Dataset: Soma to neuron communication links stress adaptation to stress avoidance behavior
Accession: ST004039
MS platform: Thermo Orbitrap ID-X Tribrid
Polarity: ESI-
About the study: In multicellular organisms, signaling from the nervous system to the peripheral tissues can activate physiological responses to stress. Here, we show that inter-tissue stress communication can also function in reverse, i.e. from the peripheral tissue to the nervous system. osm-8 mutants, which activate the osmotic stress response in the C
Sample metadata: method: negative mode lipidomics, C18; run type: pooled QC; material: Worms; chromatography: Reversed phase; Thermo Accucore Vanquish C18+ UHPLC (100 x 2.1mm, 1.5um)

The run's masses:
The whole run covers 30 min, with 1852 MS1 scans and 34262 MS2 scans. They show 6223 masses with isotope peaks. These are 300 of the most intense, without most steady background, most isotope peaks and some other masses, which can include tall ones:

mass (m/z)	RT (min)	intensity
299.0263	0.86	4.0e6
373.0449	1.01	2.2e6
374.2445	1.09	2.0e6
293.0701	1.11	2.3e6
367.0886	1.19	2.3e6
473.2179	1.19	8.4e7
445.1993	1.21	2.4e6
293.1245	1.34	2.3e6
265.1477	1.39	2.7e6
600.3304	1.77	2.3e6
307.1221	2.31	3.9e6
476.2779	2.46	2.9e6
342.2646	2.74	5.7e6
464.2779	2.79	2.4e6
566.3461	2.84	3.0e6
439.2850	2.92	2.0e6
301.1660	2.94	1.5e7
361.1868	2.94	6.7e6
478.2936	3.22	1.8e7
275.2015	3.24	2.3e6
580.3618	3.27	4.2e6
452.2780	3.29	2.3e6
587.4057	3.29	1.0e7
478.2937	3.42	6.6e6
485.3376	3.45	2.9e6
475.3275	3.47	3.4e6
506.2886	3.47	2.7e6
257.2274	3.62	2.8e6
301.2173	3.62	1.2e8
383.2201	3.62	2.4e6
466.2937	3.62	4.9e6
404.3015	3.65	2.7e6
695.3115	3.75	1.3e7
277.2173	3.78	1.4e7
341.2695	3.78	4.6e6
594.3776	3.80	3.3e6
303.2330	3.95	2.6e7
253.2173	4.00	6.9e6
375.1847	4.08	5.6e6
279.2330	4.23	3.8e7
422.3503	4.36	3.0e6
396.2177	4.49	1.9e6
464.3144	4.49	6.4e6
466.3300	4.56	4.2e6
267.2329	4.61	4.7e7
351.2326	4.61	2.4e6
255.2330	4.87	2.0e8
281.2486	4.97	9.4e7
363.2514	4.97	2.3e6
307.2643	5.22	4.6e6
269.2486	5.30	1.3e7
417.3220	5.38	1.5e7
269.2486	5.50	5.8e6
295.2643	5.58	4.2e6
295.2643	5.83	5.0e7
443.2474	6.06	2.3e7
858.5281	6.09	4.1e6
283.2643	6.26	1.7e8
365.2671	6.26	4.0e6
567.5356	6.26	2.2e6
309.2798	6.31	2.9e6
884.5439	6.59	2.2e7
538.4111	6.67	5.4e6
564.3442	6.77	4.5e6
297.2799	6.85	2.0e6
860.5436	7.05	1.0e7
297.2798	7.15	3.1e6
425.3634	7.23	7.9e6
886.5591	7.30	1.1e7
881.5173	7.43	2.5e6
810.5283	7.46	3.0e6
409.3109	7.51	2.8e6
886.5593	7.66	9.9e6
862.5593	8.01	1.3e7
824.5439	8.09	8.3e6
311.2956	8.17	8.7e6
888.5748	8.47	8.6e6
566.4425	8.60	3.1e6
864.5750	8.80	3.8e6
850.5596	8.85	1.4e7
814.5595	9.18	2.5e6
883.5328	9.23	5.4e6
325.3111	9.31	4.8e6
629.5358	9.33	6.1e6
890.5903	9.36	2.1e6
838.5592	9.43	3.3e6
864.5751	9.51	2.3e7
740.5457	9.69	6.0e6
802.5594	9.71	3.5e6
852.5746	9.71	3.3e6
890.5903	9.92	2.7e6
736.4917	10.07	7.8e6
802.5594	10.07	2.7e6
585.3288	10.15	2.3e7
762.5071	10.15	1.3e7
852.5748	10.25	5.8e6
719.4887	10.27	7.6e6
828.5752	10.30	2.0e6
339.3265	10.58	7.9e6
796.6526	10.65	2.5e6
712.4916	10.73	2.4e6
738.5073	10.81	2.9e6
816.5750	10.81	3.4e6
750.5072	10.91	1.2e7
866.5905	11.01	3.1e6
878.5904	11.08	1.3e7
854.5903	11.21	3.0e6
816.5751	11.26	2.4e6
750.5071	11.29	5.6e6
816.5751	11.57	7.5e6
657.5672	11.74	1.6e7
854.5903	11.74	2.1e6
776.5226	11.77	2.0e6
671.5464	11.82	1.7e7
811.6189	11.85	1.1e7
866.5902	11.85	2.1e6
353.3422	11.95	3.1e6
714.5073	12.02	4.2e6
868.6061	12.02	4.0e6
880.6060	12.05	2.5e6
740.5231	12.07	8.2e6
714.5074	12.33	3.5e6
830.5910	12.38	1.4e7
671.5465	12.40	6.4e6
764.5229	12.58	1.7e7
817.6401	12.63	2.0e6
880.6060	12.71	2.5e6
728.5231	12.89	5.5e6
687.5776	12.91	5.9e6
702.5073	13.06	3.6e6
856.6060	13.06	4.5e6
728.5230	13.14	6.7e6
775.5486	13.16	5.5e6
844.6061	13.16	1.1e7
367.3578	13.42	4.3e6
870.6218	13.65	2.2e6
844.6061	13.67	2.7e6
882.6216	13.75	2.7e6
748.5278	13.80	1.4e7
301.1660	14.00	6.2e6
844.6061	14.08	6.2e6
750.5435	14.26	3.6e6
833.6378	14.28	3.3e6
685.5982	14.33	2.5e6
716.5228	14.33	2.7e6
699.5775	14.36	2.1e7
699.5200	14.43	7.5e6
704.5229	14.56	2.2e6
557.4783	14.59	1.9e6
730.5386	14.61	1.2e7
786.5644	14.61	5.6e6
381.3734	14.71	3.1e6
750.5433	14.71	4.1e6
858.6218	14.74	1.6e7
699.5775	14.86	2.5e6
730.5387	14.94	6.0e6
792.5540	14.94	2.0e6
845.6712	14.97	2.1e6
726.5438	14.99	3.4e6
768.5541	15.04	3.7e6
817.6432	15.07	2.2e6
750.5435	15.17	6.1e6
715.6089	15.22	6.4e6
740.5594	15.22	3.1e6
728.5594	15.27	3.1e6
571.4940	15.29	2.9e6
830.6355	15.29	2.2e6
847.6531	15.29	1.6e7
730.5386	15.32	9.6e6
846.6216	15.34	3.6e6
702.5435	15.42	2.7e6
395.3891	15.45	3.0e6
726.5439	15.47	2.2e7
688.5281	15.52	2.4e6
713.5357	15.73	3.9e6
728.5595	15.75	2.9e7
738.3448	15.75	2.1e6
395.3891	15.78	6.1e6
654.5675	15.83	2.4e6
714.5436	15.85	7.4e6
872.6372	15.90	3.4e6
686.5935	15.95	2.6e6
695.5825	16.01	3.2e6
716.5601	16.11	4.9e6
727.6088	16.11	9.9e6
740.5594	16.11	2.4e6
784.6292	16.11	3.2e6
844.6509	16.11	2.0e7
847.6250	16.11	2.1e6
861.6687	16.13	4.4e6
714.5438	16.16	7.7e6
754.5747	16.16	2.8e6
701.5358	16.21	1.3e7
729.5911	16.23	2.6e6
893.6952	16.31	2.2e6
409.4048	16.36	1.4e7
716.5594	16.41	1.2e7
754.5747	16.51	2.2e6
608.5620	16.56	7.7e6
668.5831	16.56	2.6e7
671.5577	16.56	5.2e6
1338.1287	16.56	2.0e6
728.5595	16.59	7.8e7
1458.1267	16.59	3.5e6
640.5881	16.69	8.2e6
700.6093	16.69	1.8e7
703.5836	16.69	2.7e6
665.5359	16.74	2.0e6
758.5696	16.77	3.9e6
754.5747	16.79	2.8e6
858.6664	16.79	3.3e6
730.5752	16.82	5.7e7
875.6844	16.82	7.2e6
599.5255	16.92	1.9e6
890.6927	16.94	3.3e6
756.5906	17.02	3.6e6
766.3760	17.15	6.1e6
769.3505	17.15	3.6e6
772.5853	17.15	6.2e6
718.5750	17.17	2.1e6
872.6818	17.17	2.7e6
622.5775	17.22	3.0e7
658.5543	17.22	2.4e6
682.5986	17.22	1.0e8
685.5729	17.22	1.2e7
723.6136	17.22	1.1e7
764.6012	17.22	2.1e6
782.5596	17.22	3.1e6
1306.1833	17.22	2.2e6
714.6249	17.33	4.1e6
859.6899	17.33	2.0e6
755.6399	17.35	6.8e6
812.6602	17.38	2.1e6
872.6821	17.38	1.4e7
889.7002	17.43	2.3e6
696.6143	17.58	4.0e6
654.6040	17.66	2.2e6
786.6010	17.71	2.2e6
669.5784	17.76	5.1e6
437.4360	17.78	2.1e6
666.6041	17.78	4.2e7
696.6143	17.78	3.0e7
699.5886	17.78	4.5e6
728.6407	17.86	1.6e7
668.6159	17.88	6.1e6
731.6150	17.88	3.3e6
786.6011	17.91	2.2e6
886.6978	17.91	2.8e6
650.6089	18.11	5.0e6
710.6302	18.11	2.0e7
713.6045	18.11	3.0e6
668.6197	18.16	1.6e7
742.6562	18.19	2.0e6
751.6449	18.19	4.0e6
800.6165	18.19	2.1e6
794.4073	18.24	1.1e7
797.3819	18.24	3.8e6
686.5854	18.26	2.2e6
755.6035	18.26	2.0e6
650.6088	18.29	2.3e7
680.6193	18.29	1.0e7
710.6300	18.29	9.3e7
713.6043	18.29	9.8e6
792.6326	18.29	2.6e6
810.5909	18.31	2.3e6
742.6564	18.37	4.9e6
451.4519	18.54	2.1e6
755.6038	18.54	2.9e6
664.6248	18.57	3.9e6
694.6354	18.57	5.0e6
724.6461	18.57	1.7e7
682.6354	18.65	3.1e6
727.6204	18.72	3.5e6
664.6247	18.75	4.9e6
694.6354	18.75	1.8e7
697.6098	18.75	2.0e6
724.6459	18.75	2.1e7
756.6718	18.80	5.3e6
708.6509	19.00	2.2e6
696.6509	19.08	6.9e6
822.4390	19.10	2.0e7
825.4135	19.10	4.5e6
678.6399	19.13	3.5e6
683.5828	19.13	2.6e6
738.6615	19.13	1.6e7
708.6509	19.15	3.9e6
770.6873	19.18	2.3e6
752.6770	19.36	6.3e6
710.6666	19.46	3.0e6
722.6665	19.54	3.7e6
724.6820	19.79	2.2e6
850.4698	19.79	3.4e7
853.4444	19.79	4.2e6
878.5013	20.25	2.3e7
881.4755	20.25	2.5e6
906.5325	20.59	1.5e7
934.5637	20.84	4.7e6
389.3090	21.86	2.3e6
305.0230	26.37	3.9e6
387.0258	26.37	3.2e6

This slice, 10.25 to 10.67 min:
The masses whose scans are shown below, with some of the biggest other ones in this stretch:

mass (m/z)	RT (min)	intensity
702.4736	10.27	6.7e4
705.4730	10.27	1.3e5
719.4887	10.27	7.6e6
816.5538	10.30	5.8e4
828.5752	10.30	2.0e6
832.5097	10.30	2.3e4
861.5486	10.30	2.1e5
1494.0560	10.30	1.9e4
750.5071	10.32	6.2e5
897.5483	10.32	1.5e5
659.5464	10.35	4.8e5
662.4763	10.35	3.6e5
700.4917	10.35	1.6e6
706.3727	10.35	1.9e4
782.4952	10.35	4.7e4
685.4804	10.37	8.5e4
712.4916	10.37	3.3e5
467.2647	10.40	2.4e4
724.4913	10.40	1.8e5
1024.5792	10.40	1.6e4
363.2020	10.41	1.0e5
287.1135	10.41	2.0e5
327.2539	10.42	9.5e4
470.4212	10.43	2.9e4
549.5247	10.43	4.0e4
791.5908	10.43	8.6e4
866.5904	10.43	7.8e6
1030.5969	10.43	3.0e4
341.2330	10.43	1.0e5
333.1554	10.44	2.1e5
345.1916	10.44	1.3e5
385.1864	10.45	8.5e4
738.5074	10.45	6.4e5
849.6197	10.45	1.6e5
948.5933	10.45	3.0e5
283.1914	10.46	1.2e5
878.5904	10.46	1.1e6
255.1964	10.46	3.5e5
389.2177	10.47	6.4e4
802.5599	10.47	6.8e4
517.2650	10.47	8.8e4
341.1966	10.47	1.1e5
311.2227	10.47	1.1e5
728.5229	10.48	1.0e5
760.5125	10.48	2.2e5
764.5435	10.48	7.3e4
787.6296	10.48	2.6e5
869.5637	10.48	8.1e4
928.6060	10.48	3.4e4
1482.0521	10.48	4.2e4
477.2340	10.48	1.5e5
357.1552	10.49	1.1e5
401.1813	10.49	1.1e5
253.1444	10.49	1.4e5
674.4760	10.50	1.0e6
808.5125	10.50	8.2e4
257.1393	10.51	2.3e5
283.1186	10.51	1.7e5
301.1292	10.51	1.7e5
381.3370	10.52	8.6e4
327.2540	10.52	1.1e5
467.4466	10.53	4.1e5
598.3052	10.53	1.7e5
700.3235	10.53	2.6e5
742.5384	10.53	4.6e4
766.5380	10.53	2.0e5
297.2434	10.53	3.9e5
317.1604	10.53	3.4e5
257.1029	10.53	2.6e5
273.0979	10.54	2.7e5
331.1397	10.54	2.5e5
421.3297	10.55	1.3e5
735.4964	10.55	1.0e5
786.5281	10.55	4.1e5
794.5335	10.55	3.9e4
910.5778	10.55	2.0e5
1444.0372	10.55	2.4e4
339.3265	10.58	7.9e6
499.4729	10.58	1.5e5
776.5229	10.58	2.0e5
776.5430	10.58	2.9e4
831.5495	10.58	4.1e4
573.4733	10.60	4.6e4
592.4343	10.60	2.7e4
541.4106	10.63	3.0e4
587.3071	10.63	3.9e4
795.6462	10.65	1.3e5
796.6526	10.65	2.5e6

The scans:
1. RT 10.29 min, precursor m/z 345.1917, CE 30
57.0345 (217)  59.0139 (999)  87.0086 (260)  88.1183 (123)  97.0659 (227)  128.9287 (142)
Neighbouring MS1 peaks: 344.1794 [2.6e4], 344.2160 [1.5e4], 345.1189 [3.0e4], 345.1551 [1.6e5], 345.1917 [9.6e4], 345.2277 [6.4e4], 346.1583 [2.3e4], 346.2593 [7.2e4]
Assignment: The ion is C17H29O7-. (p = 0.98).
Assigned peaks:
  m/z 97.0659 C6H9O-
  m/z 87.0086 C3H3O3-
  m/z 59.0139 C2H3O2-
  m/z 57.0345 C3H5O-

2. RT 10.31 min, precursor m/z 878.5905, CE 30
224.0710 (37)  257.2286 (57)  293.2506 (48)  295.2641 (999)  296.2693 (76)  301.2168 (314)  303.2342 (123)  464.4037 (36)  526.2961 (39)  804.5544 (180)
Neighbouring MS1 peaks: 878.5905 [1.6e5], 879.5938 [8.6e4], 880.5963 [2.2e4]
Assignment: phosphatidylcholine; PC 19:1_20:5; C47H82NO8P; [M+CH3COO]-.
Assigned peaks:
  m/z 804.5544 C46H79NO8P-
  m/z 301.2168 C20H29O2-
  m/z 295.2641 C19H35O2-

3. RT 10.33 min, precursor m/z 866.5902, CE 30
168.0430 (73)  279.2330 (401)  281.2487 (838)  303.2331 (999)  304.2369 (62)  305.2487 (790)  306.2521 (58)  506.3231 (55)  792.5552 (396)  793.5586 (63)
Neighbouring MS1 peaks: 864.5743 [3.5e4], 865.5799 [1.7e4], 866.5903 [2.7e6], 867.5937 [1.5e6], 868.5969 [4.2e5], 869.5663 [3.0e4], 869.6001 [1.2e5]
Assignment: Lipid: PC 38:5 (C46H82NO8P, [M+CH3COO]-).
Assigned peaks:
  m/z 792.5552 C45H79NO8P-
  m/z 305.2487 C20H33O2-
  m/z 303.2331 C20H31O2-
  m/z 281.2487 C18H33O2-
  m/z 279.2330 C18H31O2-
  m/z 168.0430 C4H11NO4P-

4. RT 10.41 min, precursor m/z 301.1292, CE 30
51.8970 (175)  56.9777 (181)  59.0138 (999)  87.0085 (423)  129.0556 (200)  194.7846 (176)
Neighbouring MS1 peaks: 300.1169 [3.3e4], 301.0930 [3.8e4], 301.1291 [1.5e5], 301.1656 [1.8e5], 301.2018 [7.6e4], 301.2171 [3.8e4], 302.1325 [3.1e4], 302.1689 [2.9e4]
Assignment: Tentative composition C14H21O7-. (p = 0.68) The spectrum may be mixed.
Assigned peaks:
  m/z 129.0556 C6H9O3-
  m/z 87.0085 C3H3O3-
  m/z 59.0138 C2H3O2-

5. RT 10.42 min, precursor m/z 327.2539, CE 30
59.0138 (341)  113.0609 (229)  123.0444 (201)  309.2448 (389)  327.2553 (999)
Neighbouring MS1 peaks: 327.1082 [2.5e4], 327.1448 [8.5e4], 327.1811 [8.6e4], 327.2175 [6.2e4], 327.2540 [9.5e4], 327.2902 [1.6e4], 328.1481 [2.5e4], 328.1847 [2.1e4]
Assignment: The ion is C19H35O4-. (p = 0.99) The spectrum may be mixed.
Assigned peaks:
  m/z 327.2553 precursor
  m/z 123.0444 C7H7O2-
  m/z 113.0609 C6H9O2-
  m/z 59.0138 C2H3O2-

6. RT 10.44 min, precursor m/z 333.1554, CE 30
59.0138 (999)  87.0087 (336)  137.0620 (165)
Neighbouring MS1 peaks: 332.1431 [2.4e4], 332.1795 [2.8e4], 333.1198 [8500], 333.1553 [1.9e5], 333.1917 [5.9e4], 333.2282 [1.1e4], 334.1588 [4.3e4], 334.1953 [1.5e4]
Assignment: The ion is C15H25O8-. A better scan would help confirm this. (p = 0.96).
Assigned peaks:
  m/z 87.0087 C3H3O3-
  m/z 59.0138 C2H3O2-

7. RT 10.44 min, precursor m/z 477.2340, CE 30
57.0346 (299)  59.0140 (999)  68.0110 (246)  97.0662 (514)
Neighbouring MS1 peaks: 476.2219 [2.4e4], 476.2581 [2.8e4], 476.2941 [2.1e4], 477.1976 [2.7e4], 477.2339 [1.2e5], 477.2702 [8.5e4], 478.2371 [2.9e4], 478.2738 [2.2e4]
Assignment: Tentative composition C22H37O11-. (p = 0.64) The spectrum may be mixed.
Assigned peaks:
  m/z 97.0662 C6H9O-
  m/z 59.0140 C2H3O2-
  m/z 57.0346 C3H5O-

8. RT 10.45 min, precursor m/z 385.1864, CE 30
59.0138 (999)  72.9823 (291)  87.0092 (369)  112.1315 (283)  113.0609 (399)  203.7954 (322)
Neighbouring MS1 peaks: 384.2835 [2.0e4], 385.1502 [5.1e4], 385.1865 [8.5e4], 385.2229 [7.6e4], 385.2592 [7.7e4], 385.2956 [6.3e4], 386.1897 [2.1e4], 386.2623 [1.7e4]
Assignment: The ion is C19H29O8-. (p = 0.95).
Assigned peaks:
  m/z 113.0609 C6H9O2-
  m/z 87.0092 C3H3O3-
  m/z 59.0138 C2H3O2-

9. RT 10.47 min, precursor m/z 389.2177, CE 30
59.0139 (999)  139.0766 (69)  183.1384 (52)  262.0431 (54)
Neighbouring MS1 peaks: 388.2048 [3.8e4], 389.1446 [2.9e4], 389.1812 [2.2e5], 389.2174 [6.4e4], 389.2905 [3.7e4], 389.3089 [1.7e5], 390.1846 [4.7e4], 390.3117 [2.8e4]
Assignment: The ion is C19H33O8-. (p = 0.93).
Assigned peaks:
  m/z 183.1384 C11H19O2-
  m/z 139.0766 C8H11O2-
  m/z 59.0139 C2H3O2-

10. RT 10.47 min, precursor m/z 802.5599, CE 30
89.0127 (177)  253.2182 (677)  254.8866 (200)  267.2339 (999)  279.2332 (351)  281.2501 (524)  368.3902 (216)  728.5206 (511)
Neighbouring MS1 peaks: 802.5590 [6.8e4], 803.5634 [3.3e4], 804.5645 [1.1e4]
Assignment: The fragments point to phosphatidylcholine: PC 16:1_17:1, C41H78NO8P, [M+CH3COO]-.
Assigned peaks:
  m/z 368.3902 C24H50NO-
  m/z 279.2332 C18H31O2-
  m/z 267.2339 C17H31O2-
  m/z 253.2182 C16H29O2-

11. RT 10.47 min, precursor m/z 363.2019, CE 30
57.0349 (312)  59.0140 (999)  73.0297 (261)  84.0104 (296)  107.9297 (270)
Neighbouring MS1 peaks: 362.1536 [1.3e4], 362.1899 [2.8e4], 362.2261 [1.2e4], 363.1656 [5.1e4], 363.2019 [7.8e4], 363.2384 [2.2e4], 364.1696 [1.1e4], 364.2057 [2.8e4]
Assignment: The ion is C17H31O8-. (p = 0.95).
Assigned peaks:
  m/z 73.0297 C3H5O2-
  m/z 59.0140 C2H3O2-
  m/z 57.0349 C3H5O-

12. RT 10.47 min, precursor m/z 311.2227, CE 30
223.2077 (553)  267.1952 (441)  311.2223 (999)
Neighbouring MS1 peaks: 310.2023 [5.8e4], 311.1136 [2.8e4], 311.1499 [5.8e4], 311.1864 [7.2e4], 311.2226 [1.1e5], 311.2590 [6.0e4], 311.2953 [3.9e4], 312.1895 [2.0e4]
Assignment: The ion is C18H31O4-. (p = 0.98).
Assigned peaks:
  m/z 311.2223 precursor
  m/z 223.2077 C15H27O-

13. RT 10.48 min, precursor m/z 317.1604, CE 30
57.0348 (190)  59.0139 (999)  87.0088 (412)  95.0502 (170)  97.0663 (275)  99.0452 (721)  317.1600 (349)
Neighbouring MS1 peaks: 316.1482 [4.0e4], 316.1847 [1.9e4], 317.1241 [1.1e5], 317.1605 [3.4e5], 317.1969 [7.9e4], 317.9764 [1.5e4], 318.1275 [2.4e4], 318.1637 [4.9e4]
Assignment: Tentative composition C15H25O7-. (p = 0.69).
Assigned peaks:
  m/z 317.1600 precursor
  m/z 99.0452 C5H7O2-
  m/z 97.0663 C6H9O-
  m/z 95.0502 C6H7O-
  m/z 87.0088 C3H3O3-
  m/z 59.0139 C2H3O2-
  m/z 57.0348 C3H5O-

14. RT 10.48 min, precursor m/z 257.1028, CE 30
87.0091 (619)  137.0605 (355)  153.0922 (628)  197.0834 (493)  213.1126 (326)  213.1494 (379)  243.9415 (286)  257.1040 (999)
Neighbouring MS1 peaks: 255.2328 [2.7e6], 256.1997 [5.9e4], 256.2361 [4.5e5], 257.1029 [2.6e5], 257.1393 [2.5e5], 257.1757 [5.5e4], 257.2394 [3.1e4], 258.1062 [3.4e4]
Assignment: The ion is C12H17O6-. (p = 0.93).
Assigned peaks:
  m/z 257.1040 precursor
  m/z 213.1126 C11H17O4-
  m/z 153.0922 C9H13O2-
  m/z 137.0605 C8H9O2-
  m/z 87.0091 C3H3O3-

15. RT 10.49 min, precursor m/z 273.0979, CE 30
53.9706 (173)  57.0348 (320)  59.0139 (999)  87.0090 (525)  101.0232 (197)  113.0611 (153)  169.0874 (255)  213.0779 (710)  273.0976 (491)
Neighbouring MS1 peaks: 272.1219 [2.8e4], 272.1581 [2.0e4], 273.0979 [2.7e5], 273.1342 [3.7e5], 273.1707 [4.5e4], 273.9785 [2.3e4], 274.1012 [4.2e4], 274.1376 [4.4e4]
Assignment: The ion is C12H17O7-. (p = 0.99).
Assigned peaks:
  m/z 273.0976 precursor
  m/z 213.0779 C10H13O5-
  m/z 169.0874 C9H13O3-
  m/z 113.0611 C6H9O2-
  m/z 87.0090 C3H3O3-
  m/z 59.0139 C2H3O2-
  m/z 57.0348 C3H5O-

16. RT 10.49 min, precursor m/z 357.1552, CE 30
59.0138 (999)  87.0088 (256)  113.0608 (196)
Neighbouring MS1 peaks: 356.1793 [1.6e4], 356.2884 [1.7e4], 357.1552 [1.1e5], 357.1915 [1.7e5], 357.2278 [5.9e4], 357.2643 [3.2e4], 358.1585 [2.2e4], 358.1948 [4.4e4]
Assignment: The ion is C17H25O8-. (p = 0.97).
Assigned peaks:
  m/z 113.0608 C6H9O2-
  m/z 87.0088 C3H3O3-
  m/z 59.0138 C2H3O2-

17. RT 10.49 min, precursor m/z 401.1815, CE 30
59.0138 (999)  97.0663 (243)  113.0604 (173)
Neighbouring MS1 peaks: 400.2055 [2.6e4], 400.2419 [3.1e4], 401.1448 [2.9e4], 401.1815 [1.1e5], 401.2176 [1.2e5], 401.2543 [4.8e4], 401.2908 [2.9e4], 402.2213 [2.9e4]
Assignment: The ion is C19H29O9-. (p = 0.91).
Assigned peaks:
  m/z 113.0604 C6H9O2-
  m/z 97.0663 C6H9O-
  m/z 59.0138 C2H3O2-

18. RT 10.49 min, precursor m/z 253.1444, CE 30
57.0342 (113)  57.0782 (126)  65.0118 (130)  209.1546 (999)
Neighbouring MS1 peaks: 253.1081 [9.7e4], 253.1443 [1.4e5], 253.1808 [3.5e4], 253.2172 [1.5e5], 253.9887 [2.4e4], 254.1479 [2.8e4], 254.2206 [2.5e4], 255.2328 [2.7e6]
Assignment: C14H21O4-; most likely C14H22O4 as [M-H]-. No structure assigned. (p = 0.90).
Assigned peaks:
  m/z 209.1546 C13H21O2-
  m/z 57.0342 C3H5O-
Candidates for C14H22O4 [M-H]-, with the chance of each:
  C=C1C(=O)OC(CCCCCCCC)C1C(=O)O, p=32%
  none of these, p=68%

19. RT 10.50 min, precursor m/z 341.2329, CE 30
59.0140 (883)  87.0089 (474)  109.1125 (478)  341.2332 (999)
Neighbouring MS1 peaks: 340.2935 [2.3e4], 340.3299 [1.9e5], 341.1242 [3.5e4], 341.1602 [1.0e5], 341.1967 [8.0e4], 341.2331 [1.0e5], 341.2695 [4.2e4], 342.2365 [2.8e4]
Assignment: The ion is C19H33O5-. (p = 0.93).
Assigned peaks:
  m/z 341.2332 precursor
  m/z 87.0089 C3H3O3-
  m/z 59.0140 C2H3O2-

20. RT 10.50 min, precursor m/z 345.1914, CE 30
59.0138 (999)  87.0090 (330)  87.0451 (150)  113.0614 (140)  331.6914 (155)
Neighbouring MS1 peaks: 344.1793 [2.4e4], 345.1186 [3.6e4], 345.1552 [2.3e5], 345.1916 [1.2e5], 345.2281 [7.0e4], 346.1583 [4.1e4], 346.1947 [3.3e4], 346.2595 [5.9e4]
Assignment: The ion is C17H29O7-. (p = 0.90).
Assigned peaks:
  m/z 113.0614 C6H9O2-
  m/z 87.0451 C4H7O2-
  m/z 87.0090 C3H3O3-
  m/z 59.0138 C2H3O2-

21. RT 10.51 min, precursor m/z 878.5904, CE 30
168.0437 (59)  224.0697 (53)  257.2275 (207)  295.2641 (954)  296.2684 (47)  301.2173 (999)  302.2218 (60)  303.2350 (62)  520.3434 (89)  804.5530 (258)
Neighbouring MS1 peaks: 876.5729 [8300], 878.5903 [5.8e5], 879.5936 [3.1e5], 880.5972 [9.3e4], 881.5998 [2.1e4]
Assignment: PC 19:1_20:5, C47H82NO8P, [M+CH3COO]-; phosphatidylcholine by its class-specific fragments. Double-bond positions are not determined.
Assigned peaks:
  m/z 804.5530 C46H79NO8P-
  m/z 301.2173 C20H29O2-
  m/z 295.2641 C19H35O2-
  m/z 257.2275 C19H29-
  m/z 224.0697 C7H15NO5P-
  m/z 168.0437 C4H11NO4P-

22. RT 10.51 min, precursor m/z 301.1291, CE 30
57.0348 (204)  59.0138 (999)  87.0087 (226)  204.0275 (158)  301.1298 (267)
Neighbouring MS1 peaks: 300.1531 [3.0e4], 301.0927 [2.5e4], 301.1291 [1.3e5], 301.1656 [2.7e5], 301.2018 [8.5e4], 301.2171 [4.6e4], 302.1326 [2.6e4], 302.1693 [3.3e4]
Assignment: The ion is C14H21O7-. (p = 0.98).
Assigned peaks:
  m/z 301.1298 precursor
  m/z 204.0275 C7H8O7-•
  m/z 87.0087 C3H3O3-
  m/z 59.0138 C2H3O2-
  m/z 57.0348 C3H5O-

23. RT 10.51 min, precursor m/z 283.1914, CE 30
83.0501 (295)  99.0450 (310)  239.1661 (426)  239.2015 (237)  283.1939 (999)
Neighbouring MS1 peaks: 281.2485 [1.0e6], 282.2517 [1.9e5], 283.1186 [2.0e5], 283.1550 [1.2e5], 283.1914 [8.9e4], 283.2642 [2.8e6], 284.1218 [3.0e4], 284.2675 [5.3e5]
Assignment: The ion is C16H27O4-. (p = 0.95).
Assigned peaks:
  m/z 283.1939 precursor
  m/z 239.2015 C15H27O2-
  m/z 239.1661 C14H23O3-
  m/z 99.0450 C5H7O2-
  m/z 83.0501 C5H7O-

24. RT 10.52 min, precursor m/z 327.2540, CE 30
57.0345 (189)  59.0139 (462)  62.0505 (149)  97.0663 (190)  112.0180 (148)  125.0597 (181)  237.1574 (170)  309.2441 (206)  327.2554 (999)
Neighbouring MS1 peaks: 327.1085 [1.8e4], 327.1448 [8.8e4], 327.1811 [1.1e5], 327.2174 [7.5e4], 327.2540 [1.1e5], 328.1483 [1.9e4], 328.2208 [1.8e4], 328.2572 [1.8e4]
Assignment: The ion is C19H35O4-. (p = 0.90).
Assigned peaks:
  m/z 327.2554 precursor
  m/z 309.2441 C19H33O3-
  m/z 97.0663 C6H9O-
  m/z 59.0139 C2H3O2-
  m/z 57.0345 C3H5O-

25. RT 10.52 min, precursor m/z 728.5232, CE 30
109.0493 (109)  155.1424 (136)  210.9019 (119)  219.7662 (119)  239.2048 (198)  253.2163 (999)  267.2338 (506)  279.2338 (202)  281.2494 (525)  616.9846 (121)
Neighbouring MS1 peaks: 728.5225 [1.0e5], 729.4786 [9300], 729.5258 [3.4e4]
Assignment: The ion is C40H75NO8P-.

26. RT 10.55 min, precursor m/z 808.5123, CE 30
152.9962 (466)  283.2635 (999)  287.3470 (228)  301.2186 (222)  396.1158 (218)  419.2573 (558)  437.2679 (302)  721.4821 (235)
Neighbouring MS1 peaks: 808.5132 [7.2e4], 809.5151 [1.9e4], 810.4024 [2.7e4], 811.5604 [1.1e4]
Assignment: Level 3: PS 18:0_20:5 | C44H76NO10P | [M-H]-. Chain lengths come from the fragments; sn-positions and double-bond positions are open.
Assigned peaks:
  m/z 721.4821 C41H70O8P-
  m/z 437.2679 C21H42O7P-
  m/z 419.2573 C21H40O6P-
  m/z 283.2635 C18H35O2-
  m/z 152.9962 C3H6O5P-

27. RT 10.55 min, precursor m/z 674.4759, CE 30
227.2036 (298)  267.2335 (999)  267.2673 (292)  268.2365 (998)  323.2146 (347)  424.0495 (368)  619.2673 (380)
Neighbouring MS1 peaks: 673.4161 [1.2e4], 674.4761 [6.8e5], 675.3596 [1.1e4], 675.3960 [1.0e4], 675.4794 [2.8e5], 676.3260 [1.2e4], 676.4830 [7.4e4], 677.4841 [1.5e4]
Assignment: Probably PE 31:1, C36H70NO8P, as [M-H]-.

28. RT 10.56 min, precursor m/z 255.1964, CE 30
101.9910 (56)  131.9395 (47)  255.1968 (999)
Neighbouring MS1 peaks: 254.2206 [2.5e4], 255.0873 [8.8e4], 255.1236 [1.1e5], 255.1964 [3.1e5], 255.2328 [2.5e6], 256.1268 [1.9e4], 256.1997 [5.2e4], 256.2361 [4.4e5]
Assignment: Tentative composition C15H27O3-. A better scan would help confirm this. The spectrum may be mixed.

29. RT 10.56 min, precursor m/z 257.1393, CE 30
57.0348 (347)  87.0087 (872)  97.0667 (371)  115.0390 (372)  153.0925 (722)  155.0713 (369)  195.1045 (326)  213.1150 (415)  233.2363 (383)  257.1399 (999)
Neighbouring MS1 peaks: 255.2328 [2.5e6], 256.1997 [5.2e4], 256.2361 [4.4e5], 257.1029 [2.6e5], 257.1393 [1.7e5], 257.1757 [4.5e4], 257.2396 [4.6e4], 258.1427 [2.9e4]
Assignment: Tentative composition C13H21O5-. (p = 0.61) The spectrum may be mixed.
Assigned peaks:
  m/z 257.1399 precursor
  m/z 155.0713 C8H11O3-
  m/z 153.0925 C9H13O2-
  m/z 97.0667 C6H9O-
  m/z 87.0087 C3H3O3-
  m/z 57.0348 C3H5O-
Candidates for C13H22O5 [M-H]-, with the chance of each:
  3,7-dihydroxy-4,8-dimethyl-5-oxoundec-10-enoic acid, C=CCC(C)C(O)CC(=O)C(C)C(O)CC(=O)O, p=10%
  none of these, p=90%

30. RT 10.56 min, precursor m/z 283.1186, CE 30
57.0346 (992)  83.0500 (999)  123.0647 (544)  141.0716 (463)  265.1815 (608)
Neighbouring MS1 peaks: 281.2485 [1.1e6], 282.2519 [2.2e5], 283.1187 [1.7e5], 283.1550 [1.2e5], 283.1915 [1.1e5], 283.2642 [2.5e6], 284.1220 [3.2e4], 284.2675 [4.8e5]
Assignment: Tentative composition C14H19O6-. (p = 0.72) The spectrum may be mixed.
Assigned peaks:
  m/z 141.0716 C11H9-
  m/z 83.0500 C5H7O-
  m/z 57.0346 C3H5O-

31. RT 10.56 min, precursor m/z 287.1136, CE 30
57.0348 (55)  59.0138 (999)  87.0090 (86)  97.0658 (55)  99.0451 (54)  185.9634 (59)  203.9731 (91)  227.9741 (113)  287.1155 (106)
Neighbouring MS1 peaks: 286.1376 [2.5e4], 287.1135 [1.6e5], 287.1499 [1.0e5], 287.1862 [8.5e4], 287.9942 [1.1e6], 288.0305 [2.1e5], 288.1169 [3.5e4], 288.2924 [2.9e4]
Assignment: Tentative composition C13H19O7-. (p = 0.56) The spectrum may be mixed.
Assigned peaks:
  m/z 287.1155 precursor
  m/z 99.0451 C5H7O2-
  m/z 97.0658 C6H9O-
  m/z 87.0090 C3H3O3-
  m/z 59.0138 C2H3O2-
  m/z 57.0348 C3H5O-

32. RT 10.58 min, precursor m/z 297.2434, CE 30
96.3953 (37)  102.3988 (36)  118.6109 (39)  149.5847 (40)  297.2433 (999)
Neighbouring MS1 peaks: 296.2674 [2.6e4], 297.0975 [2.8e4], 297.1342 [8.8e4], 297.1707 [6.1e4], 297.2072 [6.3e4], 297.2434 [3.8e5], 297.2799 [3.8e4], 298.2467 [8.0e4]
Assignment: Tentative composition C18H33O3-. A better scan would help confirm this.

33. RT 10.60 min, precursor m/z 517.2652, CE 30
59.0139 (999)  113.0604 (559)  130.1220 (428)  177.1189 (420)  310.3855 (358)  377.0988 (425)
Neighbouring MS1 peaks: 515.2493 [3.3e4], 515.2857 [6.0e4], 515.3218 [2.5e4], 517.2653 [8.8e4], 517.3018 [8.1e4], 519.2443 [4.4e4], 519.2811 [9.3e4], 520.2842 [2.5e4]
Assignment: Tentative composition C25H41O11-. A better scan would help confirm this. Some main peaks are unassigned, so the spectrum may be mixed.

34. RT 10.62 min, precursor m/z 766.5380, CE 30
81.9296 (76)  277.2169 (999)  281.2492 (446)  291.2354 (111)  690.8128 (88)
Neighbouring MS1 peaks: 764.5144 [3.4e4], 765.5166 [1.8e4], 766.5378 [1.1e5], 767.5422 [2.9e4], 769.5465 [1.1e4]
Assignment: C43H77NO8P-; most likely C43H78NO8P as [M-H]-. No structure assigned. (p = 0.72). Class: Glycerophospholipids.
Assigned peaks:
  m/z 281.2492 C18H33O2-
  m/z 277.2169 C18H29O2-
Candidates for C43H78NO8P [M-H]-, with the chance of each:
  CCC=CCC=CCC=CCCCCCCCC(=O)OC(COC(=O)CCCCCCCC=CCCCCCCCC)COP(=O)(O)OCCN(C)C, p=9%
  CCC=CCC=CCC=CCCCCCCCC(=O)OC(COC=CCCCCCCCCCCCC)COP(=O)(O)OCCNC(=O)CCCCC, p=5%
  CCC=CCC=CCC=CCCCCCCCC(=O)OC(COC(=O)CCCCCCCCCC=CCCCCCC)COP(=O)(O)OCCN(C)C, p=4%
  CCC=CCC=CCC=CCCCCCCCC(=O)OCC(COP(=O)(O)OCCN(C)C)OC(=O)CCCCCCCC=CCCCCCCCC, p=4%
  none of these, p=78%

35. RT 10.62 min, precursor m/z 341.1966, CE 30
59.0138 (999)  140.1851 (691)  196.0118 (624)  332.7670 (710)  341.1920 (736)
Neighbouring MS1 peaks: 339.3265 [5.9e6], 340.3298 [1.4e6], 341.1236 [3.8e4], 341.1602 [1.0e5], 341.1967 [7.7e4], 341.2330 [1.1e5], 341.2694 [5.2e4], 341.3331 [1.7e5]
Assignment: Tentative composition C18H29O6-. The spectrum may be mixed.

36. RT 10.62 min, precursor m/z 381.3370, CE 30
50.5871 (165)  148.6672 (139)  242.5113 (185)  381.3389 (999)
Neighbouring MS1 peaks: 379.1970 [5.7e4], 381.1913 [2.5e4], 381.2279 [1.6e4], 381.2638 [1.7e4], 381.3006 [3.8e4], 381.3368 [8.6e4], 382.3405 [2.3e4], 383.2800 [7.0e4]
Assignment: The ion is C24H45O3-. A better scan would help confirm this. The spectrum may be mixed.

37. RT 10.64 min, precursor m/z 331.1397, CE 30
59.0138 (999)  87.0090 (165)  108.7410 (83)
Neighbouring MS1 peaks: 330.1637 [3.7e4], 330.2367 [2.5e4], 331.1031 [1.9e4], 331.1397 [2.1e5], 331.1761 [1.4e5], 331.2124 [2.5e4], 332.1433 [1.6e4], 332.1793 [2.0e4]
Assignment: The ion is C15H23O8-. (p = 0.97).
Assigned peaks:
  m/z 87.0090 C3H3O3-
  m/z 59.0138 C2H3O2-

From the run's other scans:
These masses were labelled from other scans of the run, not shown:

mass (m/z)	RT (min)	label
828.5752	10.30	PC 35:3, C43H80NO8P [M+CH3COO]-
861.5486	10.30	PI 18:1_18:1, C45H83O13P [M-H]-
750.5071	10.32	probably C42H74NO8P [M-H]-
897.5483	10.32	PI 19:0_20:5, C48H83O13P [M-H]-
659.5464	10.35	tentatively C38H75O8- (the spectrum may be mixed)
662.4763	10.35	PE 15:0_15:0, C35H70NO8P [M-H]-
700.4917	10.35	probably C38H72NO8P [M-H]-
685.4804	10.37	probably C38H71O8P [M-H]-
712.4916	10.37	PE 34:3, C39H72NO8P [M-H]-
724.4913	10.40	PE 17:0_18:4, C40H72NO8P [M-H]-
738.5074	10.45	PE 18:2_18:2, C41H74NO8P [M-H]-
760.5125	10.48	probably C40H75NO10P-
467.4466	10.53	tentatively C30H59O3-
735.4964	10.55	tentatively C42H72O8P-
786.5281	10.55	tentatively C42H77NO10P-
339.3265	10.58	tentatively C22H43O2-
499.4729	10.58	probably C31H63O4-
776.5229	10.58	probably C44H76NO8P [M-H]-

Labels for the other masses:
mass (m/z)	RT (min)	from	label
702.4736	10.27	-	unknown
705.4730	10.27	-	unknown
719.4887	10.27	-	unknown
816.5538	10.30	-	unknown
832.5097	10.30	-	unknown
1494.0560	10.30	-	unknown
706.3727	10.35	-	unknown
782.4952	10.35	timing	probably [M-H+CH3COONa]- of the molecule that gives 700.4917 (C38H72NO8P)
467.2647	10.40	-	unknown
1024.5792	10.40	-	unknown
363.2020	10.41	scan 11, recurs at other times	C17H31O8- (perhaps background, or a peak's tail)
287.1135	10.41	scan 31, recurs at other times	tentatively C13H19O7- (the spectrum may be mixed) (perhaps background, or a peak's tail)
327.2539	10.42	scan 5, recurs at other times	C19H35O4- (the spectrum may be mixed) (perhaps background, or a peak's tail)
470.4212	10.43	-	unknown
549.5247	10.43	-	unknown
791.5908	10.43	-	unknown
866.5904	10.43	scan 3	PC 38:5, C46H82NO8P [M+CH3COO]-
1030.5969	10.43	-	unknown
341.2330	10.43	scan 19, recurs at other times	C19H33O5- (perhaps background, or a peak's tail)
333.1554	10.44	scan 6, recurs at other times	probably C15H25O8- (perhaps background, or a peak's tail)
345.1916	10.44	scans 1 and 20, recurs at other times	C17H29O7- (perhaps background, or a peak's tail)
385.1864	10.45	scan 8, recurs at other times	C19H29O8- (perhaps background, or a peak's tail)
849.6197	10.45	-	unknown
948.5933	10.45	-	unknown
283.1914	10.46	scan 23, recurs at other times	C16H27O4- (perhaps background, or a peak's tail)
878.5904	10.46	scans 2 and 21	PC 19:1_20:5, C47H82NO8P [M+CH3COO]-
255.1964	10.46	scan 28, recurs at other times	tentatively C15H27O3- (the spectrum may be mixed) (perhaps background, or a peak's tail)
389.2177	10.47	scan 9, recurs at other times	C19H33O8- (perhaps background, or a peak's tail)
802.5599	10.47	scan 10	PC 16:1_17:1, C41H78NO8P [M+CH3COO]-
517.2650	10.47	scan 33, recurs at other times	tentatively C25H41O11- (the spectrum may be mixed) (perhaps background, or a peak's tail)
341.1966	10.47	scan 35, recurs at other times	tentatively C18H29O6- (the spectrum may be mixed) (perhaps background, or a peak's tail)
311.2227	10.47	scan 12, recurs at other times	C18H31O4- (perhaps background, or a peak's tail)
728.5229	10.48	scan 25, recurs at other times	probably C40H75NO8P- (perhaps background, or a peak's tail)
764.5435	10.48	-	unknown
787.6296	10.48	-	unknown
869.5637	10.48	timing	probably [M+NO3]- of the molecule that gives 866.5904 (PC 38:5)
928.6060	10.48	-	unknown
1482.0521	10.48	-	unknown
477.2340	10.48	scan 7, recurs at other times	tentatively C22H37O11- (the spectrum may be mixed) (perhaps background, or a peak's tail)
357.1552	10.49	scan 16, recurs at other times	C17H25O8- (perhaps background, or a peak's tail)
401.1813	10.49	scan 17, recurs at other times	C19H29O9- (perhaps background, or a peak's tail)
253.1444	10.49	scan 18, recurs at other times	probably C14H22O4 [M-H]- (perhaps background, or a peak's tail)
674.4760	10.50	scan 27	likely PE 31:1, C36H70NO8P [M-H]-
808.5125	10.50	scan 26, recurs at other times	PS 18:0_20:5, C44H76NO10P [M-H]- (perhaps background, or a peak's tail)
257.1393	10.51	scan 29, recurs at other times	tentatively C13H21O5- (the spectrum may be mixed) (perhaps background, or a peak's tail)
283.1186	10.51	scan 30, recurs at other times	tentatively C14H19O6- (the spectrum may be mixed) (perhaps background, or a peak's tail)
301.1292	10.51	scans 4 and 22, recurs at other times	tentatively C14H21O7- (the spectrum may be mixed) (perhaps background, or a peak's tail)
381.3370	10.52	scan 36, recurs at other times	probably C24H45O3- (the spectrum may be mixed) (perhaps background, or a peak's tail)
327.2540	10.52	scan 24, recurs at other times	C19H35O4- (perhaps background, or a peak's tail)
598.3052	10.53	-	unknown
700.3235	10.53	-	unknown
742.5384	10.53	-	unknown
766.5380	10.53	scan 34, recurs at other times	probably C43H78NO8P [M-H]- (perhaps background, or a peak's tail)
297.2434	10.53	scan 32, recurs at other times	tentatively C18H33O3- (perhaps background, or a peak's tail)
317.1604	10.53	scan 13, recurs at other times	tentatively C15H25O7- (perhaps background, or a peak's tail)
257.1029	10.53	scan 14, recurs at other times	C12H17O6- (perhaps background, or a peak's tail)
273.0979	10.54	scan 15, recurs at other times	C12H17O7- (perhaps background, or a peak's tail)
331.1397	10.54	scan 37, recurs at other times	C15H23O8- (perhaps background, or a peak's tail)
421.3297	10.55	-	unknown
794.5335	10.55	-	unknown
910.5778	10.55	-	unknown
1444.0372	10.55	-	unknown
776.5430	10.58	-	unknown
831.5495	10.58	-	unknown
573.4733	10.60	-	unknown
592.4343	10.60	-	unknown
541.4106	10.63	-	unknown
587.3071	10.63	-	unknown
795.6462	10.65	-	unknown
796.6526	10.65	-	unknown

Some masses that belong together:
- At 10.35 min, 2 masses probably come from one molecule, C38H72NO8P: 700.4917 [M-H]- and 782.4952 [M-H+CH3COONa]-.
- At 10.43 min, 2 masses probably come from one molecule, PC 38:5 (C46H82NO8P): 866.5904 [M+CH3COO]- and 869.5637 [M+NO3]-.